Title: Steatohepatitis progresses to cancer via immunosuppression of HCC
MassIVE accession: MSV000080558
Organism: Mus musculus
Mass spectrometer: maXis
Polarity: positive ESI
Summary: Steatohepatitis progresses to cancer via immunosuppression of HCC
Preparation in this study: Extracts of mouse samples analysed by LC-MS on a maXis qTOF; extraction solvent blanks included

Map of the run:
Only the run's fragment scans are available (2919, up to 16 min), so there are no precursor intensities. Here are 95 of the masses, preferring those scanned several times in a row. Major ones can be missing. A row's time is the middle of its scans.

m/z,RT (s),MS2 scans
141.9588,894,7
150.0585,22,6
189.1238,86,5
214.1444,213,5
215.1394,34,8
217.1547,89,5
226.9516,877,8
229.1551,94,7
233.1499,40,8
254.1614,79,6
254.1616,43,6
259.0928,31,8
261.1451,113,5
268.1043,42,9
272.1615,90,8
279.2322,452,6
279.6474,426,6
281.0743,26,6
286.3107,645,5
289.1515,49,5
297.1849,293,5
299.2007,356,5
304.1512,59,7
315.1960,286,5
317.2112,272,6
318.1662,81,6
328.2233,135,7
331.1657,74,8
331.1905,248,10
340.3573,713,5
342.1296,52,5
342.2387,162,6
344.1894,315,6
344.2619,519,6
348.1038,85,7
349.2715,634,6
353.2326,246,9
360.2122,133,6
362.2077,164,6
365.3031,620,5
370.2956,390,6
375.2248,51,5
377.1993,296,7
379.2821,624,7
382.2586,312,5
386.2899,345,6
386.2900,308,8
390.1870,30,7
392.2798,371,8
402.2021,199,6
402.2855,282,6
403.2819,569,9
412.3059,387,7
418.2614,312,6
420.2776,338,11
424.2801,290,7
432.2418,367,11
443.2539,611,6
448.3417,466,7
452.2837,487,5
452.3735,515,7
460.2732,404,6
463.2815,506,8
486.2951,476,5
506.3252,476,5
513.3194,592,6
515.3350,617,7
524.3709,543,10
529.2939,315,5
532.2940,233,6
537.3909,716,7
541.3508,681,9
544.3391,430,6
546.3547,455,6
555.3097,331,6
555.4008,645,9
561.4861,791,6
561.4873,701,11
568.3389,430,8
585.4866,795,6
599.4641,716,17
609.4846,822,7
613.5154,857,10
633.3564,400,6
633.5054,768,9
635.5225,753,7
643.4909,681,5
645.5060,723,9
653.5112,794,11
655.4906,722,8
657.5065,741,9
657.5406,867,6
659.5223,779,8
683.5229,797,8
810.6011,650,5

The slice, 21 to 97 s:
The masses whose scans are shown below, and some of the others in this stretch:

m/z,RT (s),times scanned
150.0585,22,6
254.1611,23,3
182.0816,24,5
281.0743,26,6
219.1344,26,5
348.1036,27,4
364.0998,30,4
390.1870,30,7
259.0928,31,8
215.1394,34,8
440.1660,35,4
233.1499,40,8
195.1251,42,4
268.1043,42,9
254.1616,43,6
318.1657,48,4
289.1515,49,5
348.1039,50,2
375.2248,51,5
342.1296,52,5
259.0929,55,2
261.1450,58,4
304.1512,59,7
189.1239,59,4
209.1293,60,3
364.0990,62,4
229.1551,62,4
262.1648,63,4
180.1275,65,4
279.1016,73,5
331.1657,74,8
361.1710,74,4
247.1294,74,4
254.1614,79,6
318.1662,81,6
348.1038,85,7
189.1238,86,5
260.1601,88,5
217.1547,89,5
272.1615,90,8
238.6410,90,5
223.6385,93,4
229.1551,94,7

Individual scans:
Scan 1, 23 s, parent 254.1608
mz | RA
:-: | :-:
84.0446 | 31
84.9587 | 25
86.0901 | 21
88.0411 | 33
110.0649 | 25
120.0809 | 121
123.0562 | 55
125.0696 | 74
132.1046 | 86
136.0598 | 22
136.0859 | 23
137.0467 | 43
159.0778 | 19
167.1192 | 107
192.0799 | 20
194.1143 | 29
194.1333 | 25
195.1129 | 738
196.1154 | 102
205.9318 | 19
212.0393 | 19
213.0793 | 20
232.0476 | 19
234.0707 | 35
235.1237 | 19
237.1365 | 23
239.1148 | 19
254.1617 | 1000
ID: Likely formula C11H19N5O2 ([M+H]+, ion C11H20N5O2+). Confidence 0.89. Class: Carboxylic acids and derivatives. This scan alone may not settle the call.
Annotated peaks:
  254.1617: precursor
  195.1129: C10H15N2O2+ loss of CH5N3
  137.0467: C5H5N4O+
  123.0562: C6H7N2O+
  120.0809: C8H10N+
  84.0446: C4H6NO+
Candidates for C11H19N5O2 [M+H]+, with the chance of each:
  Verpacamide A, NC(N)=NCCCC1NC(=O)C2CCCN2C1=O (0.41)
  none of these (0.59)

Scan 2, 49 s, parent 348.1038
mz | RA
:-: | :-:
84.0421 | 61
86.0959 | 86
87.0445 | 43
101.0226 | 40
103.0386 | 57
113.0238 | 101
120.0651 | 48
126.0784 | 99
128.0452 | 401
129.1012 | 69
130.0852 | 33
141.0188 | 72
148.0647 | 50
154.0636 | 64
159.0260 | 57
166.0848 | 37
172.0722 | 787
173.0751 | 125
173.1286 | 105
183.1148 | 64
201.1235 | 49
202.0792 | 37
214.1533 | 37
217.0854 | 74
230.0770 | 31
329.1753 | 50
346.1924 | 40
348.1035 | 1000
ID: Likely formula C12H17N3O9 ([M+H]+, ion C12H18N3O9+). Confidence 0.90. Class: Organooxygen compounds.
Annotated peaks:
  348.1035: precursor
  230.0770: C8H12N3O5+
  201.1235: C9H17N2O3+
  172.0722: C6H10N3O3+
  141.0188: C6H5O4+
  130.0852: C6H12NO2+
  129.1012: C6H13N2O+
  128.0452: C4H6N3O2+
  120.0651: C4H10NO3+
  113.0238: C5H5O3+
  103.0386: C4H7O3+
  101.0226: C4H5O3+
  87.0445: C4H7O2+
  86.0959: C5H12N+
Candidates for C12H17N3O9 [M+H]+, with the chance of each:
  Cc1ncc([N+](=O)[O-])n1CCOC1OC(C(=O)O)C(O)C(O)C1O (0.53)
  none of these (0.47)

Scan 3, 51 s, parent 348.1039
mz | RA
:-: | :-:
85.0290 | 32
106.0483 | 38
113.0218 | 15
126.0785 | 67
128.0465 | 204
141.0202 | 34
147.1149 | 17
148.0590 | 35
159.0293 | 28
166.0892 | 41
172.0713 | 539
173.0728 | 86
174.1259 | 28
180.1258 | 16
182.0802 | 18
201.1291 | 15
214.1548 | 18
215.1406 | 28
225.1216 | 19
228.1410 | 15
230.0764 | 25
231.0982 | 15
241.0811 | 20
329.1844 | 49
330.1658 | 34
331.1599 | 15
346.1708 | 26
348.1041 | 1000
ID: Likely formula C12H17N3O9 ([M+H]+, ion C12H18N3O9+). Confidence 0.91. Class: Organooxygen compounds.
Annotated peaks:
  348.1041: precursor
  230.0764: C8H12N3O5+
  172.0713: C6H10N3O3+
  159.0293: C6H7O5+
  85.0290: C4H5O2+
Candidates for C12H17N3O9 [M+H]+, with the chance of each:
  Cc1ncc([N+](=O)[O-])n1CCOC1OC(C(=O)O)C(O)C(O)C1O (0.54)
  none of these (0.46)

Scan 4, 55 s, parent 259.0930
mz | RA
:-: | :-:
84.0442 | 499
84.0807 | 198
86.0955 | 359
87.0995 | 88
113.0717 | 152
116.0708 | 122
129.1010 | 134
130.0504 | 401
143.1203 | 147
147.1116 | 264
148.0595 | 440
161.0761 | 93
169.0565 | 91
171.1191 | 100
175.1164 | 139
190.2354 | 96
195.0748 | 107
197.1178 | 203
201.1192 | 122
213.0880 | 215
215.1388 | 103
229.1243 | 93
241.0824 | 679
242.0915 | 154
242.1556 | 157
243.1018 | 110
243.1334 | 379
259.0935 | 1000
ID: Composition C10H15N2O6+; not identified further. Confidence 0.99. Class: Carboxylic acids and derivatives.
Annotated peaks:
  259.0935: precursor
  241.0824: C10H13N2O5+ loss of H2O
  213.0880: C9H13N2O4+ loss of CH2O2
  148.0595: C5H10NO4+
  130.0504: C5H8NO3+
  116.0708: C5H10NO2+
  113.0717: C5H9N2O+
  86.0955: C5H12N+
  84.0807: C5H10N+
  84.0442: C4H6NO+

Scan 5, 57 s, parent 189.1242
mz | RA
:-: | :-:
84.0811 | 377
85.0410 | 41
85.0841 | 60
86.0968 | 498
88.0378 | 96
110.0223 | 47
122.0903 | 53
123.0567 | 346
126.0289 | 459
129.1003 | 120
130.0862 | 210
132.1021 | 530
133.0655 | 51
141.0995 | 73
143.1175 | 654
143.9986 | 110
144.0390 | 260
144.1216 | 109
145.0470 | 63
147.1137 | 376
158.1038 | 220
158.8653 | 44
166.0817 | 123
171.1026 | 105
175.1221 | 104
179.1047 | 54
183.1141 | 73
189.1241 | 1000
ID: Likely formula C8H16N2O3 ([M+H]+, ion C8H17N2O3+). Confidence 0.91. Class: Carboxylic acids and derivatives.
Annotated peaks:
  189.1241: precursor
  147.1137: C6H15N2O2+ loss of C2H2O
  143.1175: C7H15N2O+ loss of CH2O2
  132.1021: C6H14NO2+ loss of C2H3NO
  130.0862: C6H12NO2+ loss of C2H5NO
  86.0968: C5H12N+
  84.0811: C5H10N+
Candidates for C8H16N2O3 [M+H]+, with the chance of each:
  Gly-Leu, CC(C)CC(NC(=O)CN)C(=O)O (0.08)
  Gly-Ile, CCC(C)C(NC(=O)CN)C(=O)O (0.06)
  N-alpha-acetyllysine, CC(=O)NC(CCCCN)C(=O)O (0.04)
  none of these (0.82)

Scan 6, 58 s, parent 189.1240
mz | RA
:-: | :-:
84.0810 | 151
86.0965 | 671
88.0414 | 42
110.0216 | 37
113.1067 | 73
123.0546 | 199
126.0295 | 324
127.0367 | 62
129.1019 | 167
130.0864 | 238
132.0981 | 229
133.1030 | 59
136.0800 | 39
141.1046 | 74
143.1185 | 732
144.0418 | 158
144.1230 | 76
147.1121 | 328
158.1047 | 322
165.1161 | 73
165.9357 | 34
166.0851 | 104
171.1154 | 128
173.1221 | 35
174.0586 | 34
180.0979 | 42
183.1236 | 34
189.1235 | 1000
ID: Likely formula C8H16N2O3 ([M+H]+, ion C8H17N2O3+). Confidence 0.95. Class: Carboxylic acids and derivatives.
Annotated peaks:
  189.1235: precursor
  147.1121: C6H15N2O2+ loss of C2H2O
  143.1185: C7H15N2O+ loss of CH2O2
  130.0864: C6H12NO2+ loss of C2H5NO
  129.1019: C6H13N2O+ loss of C2H4O2
  123.0546: C6H7N2O+
  113.1067: C6H13N2+ loss of C2H4O3
  86.0965: C5H12N+
  84.0810: C5H10N+
Candidates for C8H16N2O3 [M+H]+, with the chance of each:
  Gly-Ile, CCC(C)C(NC(=O)CN)C(=O)O (0.12)
  Gly-Leu, CC(C)CC(NC(=O)CN)C(=O)O (0.07)
  none of these (0.81)

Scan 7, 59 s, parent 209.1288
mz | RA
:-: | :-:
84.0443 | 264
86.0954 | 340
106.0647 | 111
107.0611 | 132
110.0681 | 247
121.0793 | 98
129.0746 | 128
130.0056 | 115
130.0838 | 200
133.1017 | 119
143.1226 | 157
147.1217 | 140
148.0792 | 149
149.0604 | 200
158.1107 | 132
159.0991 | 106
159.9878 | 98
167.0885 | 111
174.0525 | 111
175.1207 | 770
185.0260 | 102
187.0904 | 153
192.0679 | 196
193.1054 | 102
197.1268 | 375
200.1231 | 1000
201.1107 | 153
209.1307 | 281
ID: Tentative composition C11H17N2O2+. This ion alone may not settle the call. Some main peaks are unassigned, so the spectrum may be mixed.

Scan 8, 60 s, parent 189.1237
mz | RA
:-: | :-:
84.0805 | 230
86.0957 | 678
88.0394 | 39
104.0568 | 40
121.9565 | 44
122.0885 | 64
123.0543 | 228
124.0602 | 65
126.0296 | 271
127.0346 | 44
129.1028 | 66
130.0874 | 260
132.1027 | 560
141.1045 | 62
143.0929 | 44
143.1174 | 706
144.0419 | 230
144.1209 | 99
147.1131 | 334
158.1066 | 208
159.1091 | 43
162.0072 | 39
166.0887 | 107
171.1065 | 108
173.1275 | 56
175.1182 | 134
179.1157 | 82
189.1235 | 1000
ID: Likely formula C8H16N2O3 ([M+H]+, ion C8H17N2O3+). Confidence 0.95. Class: Carboxylic acids and derivatives.
Annotated peaks:
  189.1235: precursor
  147.1131: C6H15N2O2+ loss of C2H2O
  143.1174: C7H15N2O+ loss of CH2O2
  132.1027: C6H14NO2+ loss of C2H3NO
  129.1028: C6H13N2O+ loss of C2H4O2
  123.0543: C6H7N2O+
  88.0394: C3H6NO2+
  86.0957: C5H12N+
  84.0805: C5H10N+
Candidates for C8H16N2O3 [M+H]+, with the chance of each:
  Gly-Ile, CCC(C)C(NC(=O)CN)C(=O)O (0.11)
  Gly-Leu, CC(C)CC(NC(=O)CN)C(=O)O (0.09)
  none of these (0.80)

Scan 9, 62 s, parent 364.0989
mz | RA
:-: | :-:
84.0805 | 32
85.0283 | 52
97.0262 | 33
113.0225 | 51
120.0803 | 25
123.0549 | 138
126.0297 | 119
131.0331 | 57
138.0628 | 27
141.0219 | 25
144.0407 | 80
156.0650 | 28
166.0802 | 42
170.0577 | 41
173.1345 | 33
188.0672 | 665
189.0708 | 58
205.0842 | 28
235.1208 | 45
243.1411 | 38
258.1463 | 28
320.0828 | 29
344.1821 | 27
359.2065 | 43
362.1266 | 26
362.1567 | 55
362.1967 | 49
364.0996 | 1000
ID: Likely formula C12H17N3O10 ([M+H]+, ion C12H18N3O10+). Confidence 0.91. Class: Organooxygen compounds.
Annotated peaks:
  364.0996: precursor
  188.0672: C6H10N3O4+
  156.0650: C7H10NO3+
  144.0407: C4H6N3O3+
  131.0331: C5H7O4+
  126.0297: C4H4N3O2+
  123.0549: C6H7N2O+
  113.0225: C5H5O3+
  85.0283: C4H5O2+
  84.0805: C5H10N+
Candidates for C12H17N3O10 [M+H]+, with the chance of each:
  O=C(O)C1OC(OCCn2c([N+](=O)[O-])cnc2CO)C(O)C(O)C1O (0.24)
  O=C(O)C1OC(OCc2ncc([N+](=O)[O-])n2CCO)C(O)C(O)C1O (in silico) (0.04)
  none of these (0.72)

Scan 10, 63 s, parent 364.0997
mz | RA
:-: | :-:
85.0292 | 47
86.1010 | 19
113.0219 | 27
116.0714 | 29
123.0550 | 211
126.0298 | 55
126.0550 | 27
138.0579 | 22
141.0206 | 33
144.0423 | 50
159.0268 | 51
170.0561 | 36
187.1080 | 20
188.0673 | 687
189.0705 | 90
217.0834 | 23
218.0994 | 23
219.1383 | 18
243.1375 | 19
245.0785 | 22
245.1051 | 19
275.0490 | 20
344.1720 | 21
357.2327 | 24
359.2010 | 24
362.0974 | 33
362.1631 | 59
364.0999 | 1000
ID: Likely formula C12H17N3O10 ([M+H]+, ion C12H18N3O10+). Confidence 0.90. Class: Organooxygen compounds.
Annotated peaks:
  364.0999: precursor
  188.0673: C6H10N3O4+
  170.0561: C6H8N3O3+
  126.0298: C4H4N3O2+
  123.0550: C6H7N2O+
  116.0714: C5H10NO2+
  85.0292: C4H5O2+
Candidates for C12H17N3O10 [M+H]+, with the chance of each:
  O=C(O)C1OC(OCCn2c([N+](=O)[O-])cnc2CO)C(O)C(O)C1O (0.48)
  O=C(O)C1OC(OCc2ncc([N+](=O)[O-])n2CCO)C(O)C(O)C1O (in silico) (0.08)
  none of these (0.44)

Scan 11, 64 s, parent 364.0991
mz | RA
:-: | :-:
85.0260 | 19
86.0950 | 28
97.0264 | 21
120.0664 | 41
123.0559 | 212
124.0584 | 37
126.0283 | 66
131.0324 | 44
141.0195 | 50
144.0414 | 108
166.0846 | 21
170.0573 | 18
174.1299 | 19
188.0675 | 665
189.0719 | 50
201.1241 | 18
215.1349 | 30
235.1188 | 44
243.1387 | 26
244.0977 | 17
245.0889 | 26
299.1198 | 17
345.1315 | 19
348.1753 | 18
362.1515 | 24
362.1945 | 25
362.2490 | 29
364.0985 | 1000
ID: Likely formula C12H17N3O10 ([M+H]+, ion C12H18N3O10+). Confidence 0.92. Class: Organooxygen compounds.
Annotated peaks:
  364.0985: precursor
  188.0675: C6H10N3O4+
  123.0559: C6H7N2O+
  120.0664: C4H10NO3+
Candidates for C12H17N3O10 [M+H]+, with the chance of each:
  O=C(O)C1OC(OCCn2c([N+](=O)[O-])cnc2CO)C(O)C(O)C1O (0.48)
  O=C(O)C1OC(OCc2ncc([N+](=O)[O-])n2CCO)C(O)C(O)C1O (in silico) (0.08)
  none of these (0.44)

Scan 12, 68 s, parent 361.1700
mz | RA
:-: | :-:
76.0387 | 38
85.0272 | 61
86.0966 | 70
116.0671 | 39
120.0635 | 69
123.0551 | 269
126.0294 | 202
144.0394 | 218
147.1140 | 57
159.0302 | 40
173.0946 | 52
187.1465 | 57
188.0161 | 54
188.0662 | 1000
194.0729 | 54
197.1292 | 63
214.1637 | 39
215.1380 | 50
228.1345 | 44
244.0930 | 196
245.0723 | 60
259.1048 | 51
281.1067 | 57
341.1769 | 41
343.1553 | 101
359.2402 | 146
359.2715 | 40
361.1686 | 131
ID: Tentative composition C14H25N4O7+. Confidence 0.68.
Annotated peaks:
  361.1686: precursor
  259.1048: C9H15N4O5+
  244.0930: C9H14N3O5+
  228.1345: C10H18N3O3+
  215.1380: C10H19N2O3+
  197.1292: C10H17N2O2+
  188.0662: C6H10N3O4+
  144.0394: C4H6N3O3+
  126.0294: C4H4N3O2+
  123.0551: C6H7N2O+
  86.0966: C5H12N+

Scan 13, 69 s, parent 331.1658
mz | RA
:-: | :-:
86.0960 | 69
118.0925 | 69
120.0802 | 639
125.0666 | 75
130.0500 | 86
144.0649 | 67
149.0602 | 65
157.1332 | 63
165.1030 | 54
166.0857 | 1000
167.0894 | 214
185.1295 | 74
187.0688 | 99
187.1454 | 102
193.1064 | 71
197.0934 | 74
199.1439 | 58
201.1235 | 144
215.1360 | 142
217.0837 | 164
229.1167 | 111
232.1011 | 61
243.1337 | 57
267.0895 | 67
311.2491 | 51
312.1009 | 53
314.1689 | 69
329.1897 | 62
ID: Composition C18H23N2O4+; not identified further. Confidence 0.96.
Annotated peaks:
  243.1337: C11H19N2O4+ loss of C7H4
  229.1167: C10H17N2O4+
  201.1235: C9H17N2O3+
  199.1439: C10H19N2O2+
  197.0934: C9H13N2O3+
  185.1295: C9H17N2O2+
  166.0857: C9H12NO2+
  165.1030: C9H13N2O+
  157.1332: C8H17N2O+
  149.0602: C9H9O2+
  144.0649: C6H10NO3+
  130.0500: C5H8NO3+
  120.0802: C8H10N+
  86.0960: C5H12N+

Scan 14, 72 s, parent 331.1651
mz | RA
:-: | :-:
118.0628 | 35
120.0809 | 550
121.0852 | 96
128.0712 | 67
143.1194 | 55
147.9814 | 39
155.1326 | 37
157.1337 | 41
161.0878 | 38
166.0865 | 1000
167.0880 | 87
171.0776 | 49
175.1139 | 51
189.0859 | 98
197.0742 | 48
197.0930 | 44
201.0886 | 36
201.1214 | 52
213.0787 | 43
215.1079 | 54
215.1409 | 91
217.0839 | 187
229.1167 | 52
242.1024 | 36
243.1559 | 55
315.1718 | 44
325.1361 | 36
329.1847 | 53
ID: Composition C18H23N2O4+; not identified further. Confidence 1.00.
Annotated peaks:
  229.1167: C10H17N2O4+
  215.1079: C14H15O2+
  197.0930: C9H13N2O3+
  189.0859: C7H13N2O4+
  171.0776: C7H11N2O3+
  166.0865: C9H12NO2+
  157.1337: C8H17N2O+
  128.0712: C6H10NO2+
  120.0809: C8H10N+

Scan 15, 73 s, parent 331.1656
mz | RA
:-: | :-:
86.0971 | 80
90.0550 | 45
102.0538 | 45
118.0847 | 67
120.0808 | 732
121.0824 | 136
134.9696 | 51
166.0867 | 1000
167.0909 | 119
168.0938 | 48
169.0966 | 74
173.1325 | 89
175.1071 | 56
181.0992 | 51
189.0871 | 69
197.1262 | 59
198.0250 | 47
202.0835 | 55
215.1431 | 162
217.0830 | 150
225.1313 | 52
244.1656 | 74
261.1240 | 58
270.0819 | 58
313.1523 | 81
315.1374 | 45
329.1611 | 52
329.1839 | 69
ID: Composition C18H23N2O4+; not identified further. Confidence 0.99. Class: Carboxylic acids and derivatives.
Annotated peaks:
  261.1240: C14H17N2O3+ loss of C4H6O
  215.1431: C15H19O+
  189.0871: C7H13N2O4+
  175.1071: C7H15N2O3+
  173.1325: C13H17+
  169.0966: C8H13N2O2+
  166.0867: C9H12NO2+
  120.0808: C8H10N+
  90.0550: C3H8NO2+
  86.0971: C5H12N+

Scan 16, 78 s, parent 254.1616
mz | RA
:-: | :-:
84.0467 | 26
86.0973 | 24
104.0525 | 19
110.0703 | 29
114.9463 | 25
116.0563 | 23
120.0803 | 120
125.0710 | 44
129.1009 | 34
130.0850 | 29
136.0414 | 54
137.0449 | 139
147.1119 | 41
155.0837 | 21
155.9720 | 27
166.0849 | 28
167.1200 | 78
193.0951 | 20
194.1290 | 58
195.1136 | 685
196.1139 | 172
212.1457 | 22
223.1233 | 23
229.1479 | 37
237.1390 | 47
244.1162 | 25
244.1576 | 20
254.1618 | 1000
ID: Likely formula C11H19N5O2 ([M+H]+, ion C11H20N5O2+). Confidence 0.92. Class: Carboxylic acids and derivatives.
Annotated peaks:
  254.1618: precursor
  195.1136: C10H15N2O2+ loss of CH5N3
  194.1290: C10H16N3O+ loss of CH4N2O
  147.1119: C6H15N2O2+
  137.0449: C5H5N4O+
  125.0710: C6H9N2O+
  120.0803: C8H10N+
  110.0703: C5H8N3+
Candidates for C11H19N5O2 [M+H]+, with the chance of each:
  Verpacamide A, NC(N)=NCCCC1NC(=O)C2CCCN2C1=O (0.51)
  none of these (0.49)

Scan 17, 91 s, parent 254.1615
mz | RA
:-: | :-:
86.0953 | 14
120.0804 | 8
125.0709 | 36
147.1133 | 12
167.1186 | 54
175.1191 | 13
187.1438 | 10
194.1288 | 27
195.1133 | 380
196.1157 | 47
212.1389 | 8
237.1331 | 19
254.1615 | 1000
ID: Likely formula C11H19N5O2 ([M+H]+, ion C11H20N5O2+). Confidence 0.96. Class: Carboxylic acids and derivatives.
Annotated peaks:
  254.1615: precursor
  237.1331: C11H17N4O2+ loss of NH3
  195.1133: C10H15N2O2+ loss of CH5N3
  194.1288: C10H16N3O+ loss of CH4N2O
  167.1186: C9H15N2O+ loss of C2H5N3O
  125.0709: C6H9N2O+
Candidates for C11H19N5O2 [M+H]+, with the chance of each:
  Verpacamide A, NC(N)=NCCCC1NC(=O)C2CCCN2C1=O (0.59)
  none of these (0.41)

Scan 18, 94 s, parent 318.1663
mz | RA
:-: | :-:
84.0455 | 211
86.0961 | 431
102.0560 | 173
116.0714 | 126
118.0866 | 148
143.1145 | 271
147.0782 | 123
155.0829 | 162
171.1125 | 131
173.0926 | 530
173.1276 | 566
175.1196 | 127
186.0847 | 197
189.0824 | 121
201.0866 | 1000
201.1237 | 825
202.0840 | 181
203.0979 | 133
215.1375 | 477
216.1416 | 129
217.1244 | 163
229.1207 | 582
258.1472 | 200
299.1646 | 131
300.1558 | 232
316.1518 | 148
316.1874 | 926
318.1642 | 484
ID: Likely formula C13H23N3O6 ([M+H]+, ion C13H24N3O6+). Confidence 0.96.
Annotated peaks:
  318.1642: precursor
  300.1558: C13H22N3O5+ loss of H2O
  229.1207: C13H15N3O+•
  201.1237: C9H17N2O3+
  201.0866: C8H13N2O4+
  173.1276: C8H17N2O2+
  173.0926: C7H13N2O3+
  171.1125: C8H15N2O2+
  147.0782: C8H9N3+•
  118.0866: C5H12NO2+
  116.0714: C5H10NO2+
  102.0560: C4H8NO2+
  86.0961: C5H12N+
  84.0455: C4H6NO+

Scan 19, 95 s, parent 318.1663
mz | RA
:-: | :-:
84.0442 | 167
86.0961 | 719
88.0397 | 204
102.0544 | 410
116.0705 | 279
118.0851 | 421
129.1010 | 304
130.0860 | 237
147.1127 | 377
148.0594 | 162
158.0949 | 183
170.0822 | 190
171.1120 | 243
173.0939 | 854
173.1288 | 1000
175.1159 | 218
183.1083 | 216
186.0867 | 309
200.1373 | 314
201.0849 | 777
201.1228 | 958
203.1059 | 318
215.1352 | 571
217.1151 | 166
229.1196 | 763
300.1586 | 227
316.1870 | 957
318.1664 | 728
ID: Likely formula C13H23N3O6 ([M+H]+, ion C13H24N3O6+). Confidence 0.93.
Annotated peaks:
  318.1664: precursor
  229.1196: C10H17N2O4+ loss of C3H7NO2
  203.1059: C11H13N3O+•
  201.1228: C9H17N2O3+
  186.0867: C7H12N3O3+
  173.1288: C8H17N2O2+
  173.0939: C10H11N3+•
  171.1120: C8H15N2O2+
  170.0822: C8H12NO3+
  148.0594: C5H10NO4+
  147.1127: C6H15N2O2+
  130.0860: C6H12NO2+
  118.0851: C5H12NO2+
  116.0705: C5H10NO2+
  102.0544: C4H8NO2+
  88.0397: C3H6NO2+
  86.0961: C5H12N+
  84.0442: C4H6NO+

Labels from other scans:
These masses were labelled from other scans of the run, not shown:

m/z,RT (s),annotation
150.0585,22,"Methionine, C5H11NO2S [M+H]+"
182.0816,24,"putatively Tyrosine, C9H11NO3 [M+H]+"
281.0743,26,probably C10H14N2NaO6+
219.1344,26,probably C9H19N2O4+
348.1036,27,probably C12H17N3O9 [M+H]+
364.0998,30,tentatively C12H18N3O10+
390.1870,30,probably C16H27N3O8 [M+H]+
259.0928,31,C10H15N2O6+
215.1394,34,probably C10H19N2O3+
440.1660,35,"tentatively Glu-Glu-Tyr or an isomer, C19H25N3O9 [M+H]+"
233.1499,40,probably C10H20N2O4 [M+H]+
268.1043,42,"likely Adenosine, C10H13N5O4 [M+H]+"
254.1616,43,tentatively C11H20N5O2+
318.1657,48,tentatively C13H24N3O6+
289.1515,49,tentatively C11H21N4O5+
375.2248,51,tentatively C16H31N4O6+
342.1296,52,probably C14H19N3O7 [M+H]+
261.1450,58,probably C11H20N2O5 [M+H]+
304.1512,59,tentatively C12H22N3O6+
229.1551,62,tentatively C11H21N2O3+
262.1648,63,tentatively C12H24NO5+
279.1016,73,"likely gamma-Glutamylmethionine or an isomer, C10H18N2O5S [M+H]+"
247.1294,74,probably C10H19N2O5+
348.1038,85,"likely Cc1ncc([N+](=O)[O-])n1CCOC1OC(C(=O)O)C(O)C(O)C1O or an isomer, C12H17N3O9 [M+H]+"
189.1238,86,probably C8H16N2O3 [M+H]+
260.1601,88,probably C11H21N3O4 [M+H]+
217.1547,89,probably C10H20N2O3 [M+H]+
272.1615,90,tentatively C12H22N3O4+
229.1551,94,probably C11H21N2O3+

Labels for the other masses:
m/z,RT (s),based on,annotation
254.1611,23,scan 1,probably C11H19N5O2 [M+H]+
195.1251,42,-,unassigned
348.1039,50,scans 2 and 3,probably C12H17N3O9 [M+H]+
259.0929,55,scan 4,C10H15N2O6+
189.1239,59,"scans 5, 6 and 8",probably C8H16N2O3 [M+H]+
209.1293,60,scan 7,tentatively C11H17N2O2+ (the spectrum may be mixed)
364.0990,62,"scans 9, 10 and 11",probably C12H17N3O10 [M+H]+
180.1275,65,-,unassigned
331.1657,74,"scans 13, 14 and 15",C18H23N2O4+
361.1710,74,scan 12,tentatively C14H25N4O7+
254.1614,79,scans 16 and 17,probably C11H19N5O2 [M+H]+
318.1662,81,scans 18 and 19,probably C13H23N3O6 [M+H]+
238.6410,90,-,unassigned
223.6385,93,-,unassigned